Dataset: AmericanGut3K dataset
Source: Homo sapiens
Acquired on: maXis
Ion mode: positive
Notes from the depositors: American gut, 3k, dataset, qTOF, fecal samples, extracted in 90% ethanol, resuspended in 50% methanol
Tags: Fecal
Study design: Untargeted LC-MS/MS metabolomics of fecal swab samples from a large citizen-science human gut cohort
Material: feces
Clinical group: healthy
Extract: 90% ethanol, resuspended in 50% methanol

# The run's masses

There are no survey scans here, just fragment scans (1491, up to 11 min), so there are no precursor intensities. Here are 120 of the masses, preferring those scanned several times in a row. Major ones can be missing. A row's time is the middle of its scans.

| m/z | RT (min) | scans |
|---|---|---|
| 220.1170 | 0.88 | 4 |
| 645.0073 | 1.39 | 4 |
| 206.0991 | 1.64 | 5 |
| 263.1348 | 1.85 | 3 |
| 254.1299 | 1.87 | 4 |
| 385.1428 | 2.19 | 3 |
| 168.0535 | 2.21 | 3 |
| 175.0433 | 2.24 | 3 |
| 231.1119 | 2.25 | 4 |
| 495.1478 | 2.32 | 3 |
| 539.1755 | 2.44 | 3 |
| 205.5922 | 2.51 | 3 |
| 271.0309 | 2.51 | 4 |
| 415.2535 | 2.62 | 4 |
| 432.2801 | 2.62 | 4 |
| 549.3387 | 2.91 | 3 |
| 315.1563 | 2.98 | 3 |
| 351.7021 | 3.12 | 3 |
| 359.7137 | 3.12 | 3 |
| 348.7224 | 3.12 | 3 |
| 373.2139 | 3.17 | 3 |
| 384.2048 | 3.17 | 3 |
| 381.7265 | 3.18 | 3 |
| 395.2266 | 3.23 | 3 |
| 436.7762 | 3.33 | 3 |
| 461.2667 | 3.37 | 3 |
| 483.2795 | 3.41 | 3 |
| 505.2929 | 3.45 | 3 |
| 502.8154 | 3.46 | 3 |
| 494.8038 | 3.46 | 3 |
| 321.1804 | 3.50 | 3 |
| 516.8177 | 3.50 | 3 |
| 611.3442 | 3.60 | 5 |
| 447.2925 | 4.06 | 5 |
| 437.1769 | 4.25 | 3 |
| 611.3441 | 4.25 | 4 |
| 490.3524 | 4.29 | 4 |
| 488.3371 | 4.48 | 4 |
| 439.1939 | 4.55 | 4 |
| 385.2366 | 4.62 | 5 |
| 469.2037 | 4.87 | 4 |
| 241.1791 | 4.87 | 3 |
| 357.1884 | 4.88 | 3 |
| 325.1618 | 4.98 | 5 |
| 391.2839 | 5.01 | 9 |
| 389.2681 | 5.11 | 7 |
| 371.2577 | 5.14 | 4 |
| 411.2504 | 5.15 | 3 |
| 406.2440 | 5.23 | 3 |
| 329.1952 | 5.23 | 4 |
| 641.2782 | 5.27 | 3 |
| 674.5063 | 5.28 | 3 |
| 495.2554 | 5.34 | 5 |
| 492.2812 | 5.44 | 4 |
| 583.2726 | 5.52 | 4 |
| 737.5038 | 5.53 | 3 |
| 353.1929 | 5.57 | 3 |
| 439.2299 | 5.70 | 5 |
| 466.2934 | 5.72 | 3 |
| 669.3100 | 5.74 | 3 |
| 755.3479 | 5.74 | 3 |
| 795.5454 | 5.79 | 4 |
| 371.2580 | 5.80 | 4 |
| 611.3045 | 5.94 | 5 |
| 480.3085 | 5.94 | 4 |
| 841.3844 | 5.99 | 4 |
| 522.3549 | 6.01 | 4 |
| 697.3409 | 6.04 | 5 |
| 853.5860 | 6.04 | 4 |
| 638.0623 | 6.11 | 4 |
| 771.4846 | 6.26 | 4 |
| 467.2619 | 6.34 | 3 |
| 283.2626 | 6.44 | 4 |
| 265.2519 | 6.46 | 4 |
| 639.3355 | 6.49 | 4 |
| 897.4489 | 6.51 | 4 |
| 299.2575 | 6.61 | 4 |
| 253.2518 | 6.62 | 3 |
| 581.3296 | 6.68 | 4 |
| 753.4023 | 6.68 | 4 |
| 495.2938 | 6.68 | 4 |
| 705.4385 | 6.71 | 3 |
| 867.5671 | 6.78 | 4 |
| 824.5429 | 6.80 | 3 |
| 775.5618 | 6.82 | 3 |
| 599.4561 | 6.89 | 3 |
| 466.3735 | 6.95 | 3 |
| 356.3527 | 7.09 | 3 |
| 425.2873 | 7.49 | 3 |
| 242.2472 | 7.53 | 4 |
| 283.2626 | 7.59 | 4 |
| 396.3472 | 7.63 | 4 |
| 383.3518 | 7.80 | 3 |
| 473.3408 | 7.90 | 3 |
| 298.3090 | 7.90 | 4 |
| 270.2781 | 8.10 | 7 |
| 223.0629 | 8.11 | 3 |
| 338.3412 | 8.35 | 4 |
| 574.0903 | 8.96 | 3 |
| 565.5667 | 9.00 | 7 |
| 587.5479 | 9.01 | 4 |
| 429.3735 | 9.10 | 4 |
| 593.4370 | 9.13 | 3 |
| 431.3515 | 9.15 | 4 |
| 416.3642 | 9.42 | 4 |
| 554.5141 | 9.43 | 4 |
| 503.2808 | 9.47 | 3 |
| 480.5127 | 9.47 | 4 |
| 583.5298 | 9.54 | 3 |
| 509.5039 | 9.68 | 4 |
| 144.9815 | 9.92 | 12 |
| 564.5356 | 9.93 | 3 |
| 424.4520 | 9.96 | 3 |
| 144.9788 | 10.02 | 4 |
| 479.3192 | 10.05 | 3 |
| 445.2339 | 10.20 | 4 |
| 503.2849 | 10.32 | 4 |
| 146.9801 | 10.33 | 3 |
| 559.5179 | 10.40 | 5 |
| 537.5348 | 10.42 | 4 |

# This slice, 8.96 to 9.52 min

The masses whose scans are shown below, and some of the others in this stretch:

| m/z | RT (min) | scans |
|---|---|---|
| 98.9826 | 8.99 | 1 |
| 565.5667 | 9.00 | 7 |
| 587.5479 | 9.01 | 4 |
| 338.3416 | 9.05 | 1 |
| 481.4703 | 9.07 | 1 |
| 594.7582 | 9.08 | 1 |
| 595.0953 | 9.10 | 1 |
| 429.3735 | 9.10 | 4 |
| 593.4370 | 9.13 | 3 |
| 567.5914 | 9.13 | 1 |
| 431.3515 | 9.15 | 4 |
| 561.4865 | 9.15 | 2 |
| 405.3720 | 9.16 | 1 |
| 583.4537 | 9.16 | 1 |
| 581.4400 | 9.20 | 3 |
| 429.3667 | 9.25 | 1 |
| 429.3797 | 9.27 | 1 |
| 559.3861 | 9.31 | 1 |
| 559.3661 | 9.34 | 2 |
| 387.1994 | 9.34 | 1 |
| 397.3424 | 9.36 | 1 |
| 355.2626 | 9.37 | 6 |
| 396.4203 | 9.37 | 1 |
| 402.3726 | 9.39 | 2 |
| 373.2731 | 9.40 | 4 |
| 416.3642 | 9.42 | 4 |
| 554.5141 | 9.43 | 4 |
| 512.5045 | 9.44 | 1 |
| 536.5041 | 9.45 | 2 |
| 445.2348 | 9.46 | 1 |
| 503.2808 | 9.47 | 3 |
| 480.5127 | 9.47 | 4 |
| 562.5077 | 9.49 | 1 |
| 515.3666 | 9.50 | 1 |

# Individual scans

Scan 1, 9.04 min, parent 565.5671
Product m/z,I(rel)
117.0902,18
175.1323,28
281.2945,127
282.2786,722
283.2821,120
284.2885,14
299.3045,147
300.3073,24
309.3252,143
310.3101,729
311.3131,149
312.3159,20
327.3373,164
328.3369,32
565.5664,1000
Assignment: Likely N-[2-(hexadecanoylamino)ethyl]octadecanamide, CCCCCCCCCCCCCCCCCC(=O)NCCNC(=O)CCCCCCCCCCCCCCC or a close isomer (C36H72N2O2, [M+H]+). Confidence 0.73. Class: Fatty Acyls.
Annotated peaks: 281.2945 = C18H37N2+ | 282.2786 = C18H36NO+ | 299.3045 = C18H39N2O+ | 309.3252 = C20H41N2+ | 310.3101 = C20H40NO+ | 565.5664 = C36H73N2O2+ precursor

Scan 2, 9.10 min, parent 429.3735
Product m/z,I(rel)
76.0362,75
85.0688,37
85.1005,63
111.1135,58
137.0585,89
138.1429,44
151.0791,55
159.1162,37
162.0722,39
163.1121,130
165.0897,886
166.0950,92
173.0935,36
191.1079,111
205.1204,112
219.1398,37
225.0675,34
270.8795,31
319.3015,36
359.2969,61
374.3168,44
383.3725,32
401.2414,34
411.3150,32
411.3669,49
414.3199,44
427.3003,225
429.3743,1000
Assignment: Candidate ion formulas, none certain: C29H49O2+ 0.73. Under C29H49O2+: peaks explained: 205.1204 C13H17O2+, 165.0897 C10H13O2+, 159.1162 C12H15+, 137.0585 C8H9O2+, 85.1005 C6H13+. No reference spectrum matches.

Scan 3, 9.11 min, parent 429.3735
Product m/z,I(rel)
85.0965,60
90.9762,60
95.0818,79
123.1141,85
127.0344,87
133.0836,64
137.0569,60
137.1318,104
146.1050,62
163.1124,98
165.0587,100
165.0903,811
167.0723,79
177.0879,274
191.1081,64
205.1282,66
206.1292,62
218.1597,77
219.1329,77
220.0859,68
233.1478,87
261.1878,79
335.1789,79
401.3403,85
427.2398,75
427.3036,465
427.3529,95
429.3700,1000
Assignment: Tentative composition C29H49O2+.

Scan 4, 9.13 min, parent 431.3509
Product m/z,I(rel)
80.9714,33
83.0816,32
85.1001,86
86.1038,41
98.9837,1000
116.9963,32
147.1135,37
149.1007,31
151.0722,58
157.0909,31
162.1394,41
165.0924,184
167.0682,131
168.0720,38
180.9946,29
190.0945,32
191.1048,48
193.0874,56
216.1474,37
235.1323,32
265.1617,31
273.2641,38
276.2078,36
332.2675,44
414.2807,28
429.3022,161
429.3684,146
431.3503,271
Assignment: Tentative composition C28H47O3+. A better scan would help confirm this. Some main peaks are unassigned, so the spectrum may be mixed.

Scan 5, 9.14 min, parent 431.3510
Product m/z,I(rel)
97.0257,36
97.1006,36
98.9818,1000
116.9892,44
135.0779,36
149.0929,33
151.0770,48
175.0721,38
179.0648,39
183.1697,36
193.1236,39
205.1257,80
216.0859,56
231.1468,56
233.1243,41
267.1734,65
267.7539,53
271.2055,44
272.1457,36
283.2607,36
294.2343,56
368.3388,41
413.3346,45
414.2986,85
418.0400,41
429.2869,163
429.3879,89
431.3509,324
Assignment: Tentative composition C28H47O3+. A better scan would help confirm this. Some main peaks are unassigned, so the spectrum may be mixed.

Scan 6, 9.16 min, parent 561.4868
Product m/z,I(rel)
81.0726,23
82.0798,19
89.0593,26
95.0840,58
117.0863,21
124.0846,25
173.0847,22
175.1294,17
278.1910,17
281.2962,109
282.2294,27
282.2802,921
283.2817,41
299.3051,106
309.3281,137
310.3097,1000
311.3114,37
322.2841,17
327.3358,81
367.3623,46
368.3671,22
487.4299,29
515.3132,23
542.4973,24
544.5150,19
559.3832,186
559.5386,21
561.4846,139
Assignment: Tentative composition C36H65O4+. A better scan would help confirm this. Some main peaks are unassigned, so the spectrum may be mixed.

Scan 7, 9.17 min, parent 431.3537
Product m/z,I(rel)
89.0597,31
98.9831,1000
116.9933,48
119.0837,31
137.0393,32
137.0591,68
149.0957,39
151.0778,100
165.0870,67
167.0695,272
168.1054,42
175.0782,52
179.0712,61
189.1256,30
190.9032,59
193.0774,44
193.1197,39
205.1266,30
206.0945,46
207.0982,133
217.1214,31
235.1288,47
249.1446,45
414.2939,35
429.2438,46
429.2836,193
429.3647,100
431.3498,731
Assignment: Composition C28H47O3+; not identified further. A better scan would help confirm this. Some main peaks are unassigned, so the spectrum may be mixed.

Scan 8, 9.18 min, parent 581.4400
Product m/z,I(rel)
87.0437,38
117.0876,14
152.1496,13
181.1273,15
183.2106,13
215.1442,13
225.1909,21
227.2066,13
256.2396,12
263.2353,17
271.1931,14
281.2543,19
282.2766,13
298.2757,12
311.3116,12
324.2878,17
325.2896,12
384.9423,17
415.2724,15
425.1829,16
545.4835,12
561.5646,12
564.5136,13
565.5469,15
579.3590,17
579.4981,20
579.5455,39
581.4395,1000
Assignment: Tentative composition C32H62NaO7+. A better scan would help confirm this.

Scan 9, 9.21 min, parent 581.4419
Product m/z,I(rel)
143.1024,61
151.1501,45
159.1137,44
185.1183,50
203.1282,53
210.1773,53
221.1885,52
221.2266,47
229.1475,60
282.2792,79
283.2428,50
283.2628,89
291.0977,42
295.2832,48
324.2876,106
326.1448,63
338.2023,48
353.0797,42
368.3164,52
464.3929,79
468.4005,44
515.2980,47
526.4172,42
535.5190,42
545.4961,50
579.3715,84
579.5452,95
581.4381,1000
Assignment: Tentative composition C32H62NaO7+. A better scan would help confirm this.

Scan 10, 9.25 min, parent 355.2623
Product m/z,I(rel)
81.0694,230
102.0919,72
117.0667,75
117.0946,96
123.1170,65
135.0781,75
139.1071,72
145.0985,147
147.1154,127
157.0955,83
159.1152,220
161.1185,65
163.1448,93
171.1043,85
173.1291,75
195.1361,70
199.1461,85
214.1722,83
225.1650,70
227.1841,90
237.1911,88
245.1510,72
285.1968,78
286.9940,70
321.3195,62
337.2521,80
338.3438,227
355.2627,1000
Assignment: Composition C24H35O2+; not identified further.

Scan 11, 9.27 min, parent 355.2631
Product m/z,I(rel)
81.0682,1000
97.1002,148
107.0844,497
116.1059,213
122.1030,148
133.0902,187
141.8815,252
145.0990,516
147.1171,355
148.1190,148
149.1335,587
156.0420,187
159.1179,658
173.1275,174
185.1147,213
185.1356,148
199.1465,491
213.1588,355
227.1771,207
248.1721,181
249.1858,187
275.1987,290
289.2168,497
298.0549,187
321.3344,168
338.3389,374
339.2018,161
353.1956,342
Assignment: Fragments with one fitting formula: 107.0844 C8H11+, 97.1002 C7H13+. No confident formula. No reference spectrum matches.

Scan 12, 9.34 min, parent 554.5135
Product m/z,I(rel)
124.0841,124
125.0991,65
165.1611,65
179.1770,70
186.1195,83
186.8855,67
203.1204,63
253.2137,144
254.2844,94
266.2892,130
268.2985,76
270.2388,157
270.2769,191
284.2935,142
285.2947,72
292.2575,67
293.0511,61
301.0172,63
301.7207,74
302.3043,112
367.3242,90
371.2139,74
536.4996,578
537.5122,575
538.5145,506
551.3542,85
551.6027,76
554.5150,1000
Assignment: Likely the lipid Cer 34:1;O3 (C34H67NO4, [M+H]+).

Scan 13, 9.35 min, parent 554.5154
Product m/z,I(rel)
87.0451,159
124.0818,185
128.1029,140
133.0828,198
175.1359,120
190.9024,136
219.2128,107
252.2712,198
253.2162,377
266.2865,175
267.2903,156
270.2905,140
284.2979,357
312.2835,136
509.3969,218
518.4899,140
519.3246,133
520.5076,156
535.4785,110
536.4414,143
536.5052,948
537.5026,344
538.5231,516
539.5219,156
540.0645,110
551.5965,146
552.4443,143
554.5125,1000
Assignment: Tentative composition C34H68NO4+.

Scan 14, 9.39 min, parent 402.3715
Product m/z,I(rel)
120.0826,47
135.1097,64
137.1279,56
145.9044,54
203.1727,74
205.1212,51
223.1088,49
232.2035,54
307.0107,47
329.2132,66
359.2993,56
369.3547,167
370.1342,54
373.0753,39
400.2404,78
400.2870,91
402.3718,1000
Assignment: Tentative composition C27H48NO+. A better scan would help confirm this.

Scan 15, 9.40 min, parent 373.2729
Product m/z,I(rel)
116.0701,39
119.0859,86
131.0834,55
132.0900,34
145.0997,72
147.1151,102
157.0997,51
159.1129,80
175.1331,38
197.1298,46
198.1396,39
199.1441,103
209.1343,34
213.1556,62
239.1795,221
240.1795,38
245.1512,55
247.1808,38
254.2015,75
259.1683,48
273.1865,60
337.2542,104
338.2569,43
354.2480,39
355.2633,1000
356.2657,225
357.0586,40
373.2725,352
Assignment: [M+H-2H2O]+ of C24H40O5: cholic acid, CC(CCC(=O)O)C1CCC2C3C(O)CC4CC(O)CCC4(C)C3CC(O)C12C, or an isomer much like it. Confidence 0.94. Class: Steroids and steroid derivatives.
Structure candidates for C24H40O5 [M+H-2H2O]+, most likely first: cholic acid, CC(CCC(=O)O)C1CCC2C3C(O)CC4CC(O)CCC4(C)C3CC(O)C12C 0.31 | avicholic acid, CC(CCC(=O)O)C1C(O)CC2C3C(O)CC4CC(O)CCC4(C)C3CCC21C 0.06 | CC(CCC(=O)O)C1CC2C3C(O)CC4CC(O)CCC4(C)C3CC(O)C2(C)C1 0.04 | 3alpha,12alpha,15alpha-Trihydroxy-5beta-cholan-24-oic Acid, CC(CCC(=O)O)C1CC(O)C2C3CCC4CC(O)CCC4(C)C3CC(O)C12C 0.04 | other 0.55
Annotated peaks: 145.0997 = C11H13+ | 147.1151 = C11H15+ | 157.0997 = C12H13+ | 239.1795 = C18H23+ | 245.1512 = C16H21O2+ | 259.1683 = C17H23O2+ | 355.2633 = C24H35O2+ | 373.2725 = C24H37O3+ precursor

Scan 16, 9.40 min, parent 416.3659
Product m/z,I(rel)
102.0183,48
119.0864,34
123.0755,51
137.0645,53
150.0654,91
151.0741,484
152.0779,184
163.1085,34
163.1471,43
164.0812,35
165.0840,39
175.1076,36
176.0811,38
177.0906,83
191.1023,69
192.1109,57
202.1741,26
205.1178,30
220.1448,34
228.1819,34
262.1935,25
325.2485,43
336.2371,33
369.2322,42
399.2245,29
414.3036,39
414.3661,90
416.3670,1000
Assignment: Fragments with one fitting formula: 163.1471 C12H19+, 102.0183 C3H4NO3+. No confident formula. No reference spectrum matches.

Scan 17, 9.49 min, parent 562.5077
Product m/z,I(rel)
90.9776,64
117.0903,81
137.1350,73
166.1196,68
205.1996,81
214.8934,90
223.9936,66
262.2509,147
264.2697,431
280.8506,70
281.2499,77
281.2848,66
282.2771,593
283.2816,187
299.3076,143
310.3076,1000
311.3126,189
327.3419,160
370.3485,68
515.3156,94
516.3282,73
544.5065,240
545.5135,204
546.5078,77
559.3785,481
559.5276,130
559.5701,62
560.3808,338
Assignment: No confident formula. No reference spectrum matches.

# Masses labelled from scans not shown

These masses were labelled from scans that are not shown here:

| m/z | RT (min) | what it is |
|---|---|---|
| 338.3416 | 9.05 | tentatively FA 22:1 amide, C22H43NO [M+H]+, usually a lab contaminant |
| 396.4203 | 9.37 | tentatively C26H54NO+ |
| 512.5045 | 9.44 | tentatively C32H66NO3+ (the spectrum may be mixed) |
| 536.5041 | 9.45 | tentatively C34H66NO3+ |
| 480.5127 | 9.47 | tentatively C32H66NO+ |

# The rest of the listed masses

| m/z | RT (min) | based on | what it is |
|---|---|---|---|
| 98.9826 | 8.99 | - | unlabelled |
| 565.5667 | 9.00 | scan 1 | likely N-[2-(hexadecanoylamino)ethyl]octadecanamide or an isomer, C36H72N2O2 [M+H]+, usually a lab contaminant |
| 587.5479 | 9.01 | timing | probably [M+Na]+ of the molecule that gives 565.5667 (likely N-[2-(hexadecanoylamino)ethyl]octadecanamide or an isomer), usually a lab contaminant |
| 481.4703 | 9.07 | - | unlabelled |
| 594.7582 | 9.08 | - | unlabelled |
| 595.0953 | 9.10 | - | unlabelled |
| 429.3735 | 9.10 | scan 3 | tentatively C29H49O2+ |
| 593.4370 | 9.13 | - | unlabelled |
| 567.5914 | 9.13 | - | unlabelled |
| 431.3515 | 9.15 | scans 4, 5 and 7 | tentatively C28H47O3+ (the spectrum may be mixed) |
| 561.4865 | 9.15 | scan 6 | tentatively C36H65O4+ (the spectrum may be mixed) |
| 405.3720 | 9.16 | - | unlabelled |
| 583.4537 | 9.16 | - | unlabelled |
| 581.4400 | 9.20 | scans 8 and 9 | tentatively C32H62NaO7+ |
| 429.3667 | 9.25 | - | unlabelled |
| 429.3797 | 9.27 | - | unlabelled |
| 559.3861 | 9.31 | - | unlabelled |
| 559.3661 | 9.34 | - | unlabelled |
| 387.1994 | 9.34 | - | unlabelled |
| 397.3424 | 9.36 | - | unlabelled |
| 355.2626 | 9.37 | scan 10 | probably C24H35O2+ |
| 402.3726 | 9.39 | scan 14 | tentatively C27H48NO+ |
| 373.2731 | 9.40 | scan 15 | cholic acid or an isomer, C24H40O5 [M+H-2H2O]+ |
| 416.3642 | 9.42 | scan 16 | unlabelled |
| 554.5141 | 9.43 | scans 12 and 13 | likely Cer 34:1;O3, C34H67NO4 [M+H]+ |
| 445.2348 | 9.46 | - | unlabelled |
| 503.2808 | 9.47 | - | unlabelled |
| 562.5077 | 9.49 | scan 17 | unlabelled |
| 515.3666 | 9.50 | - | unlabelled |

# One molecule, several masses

- At 9.00 min, 2 masses probably come from one molecule, likely N-[2-(hexadecanoylamino)ethyl]octadecanamide or an isomer (C36H72N2O2), usually a lab contaminant: 565.5667 [M+H]+ and 587.5479 [M+Na]+.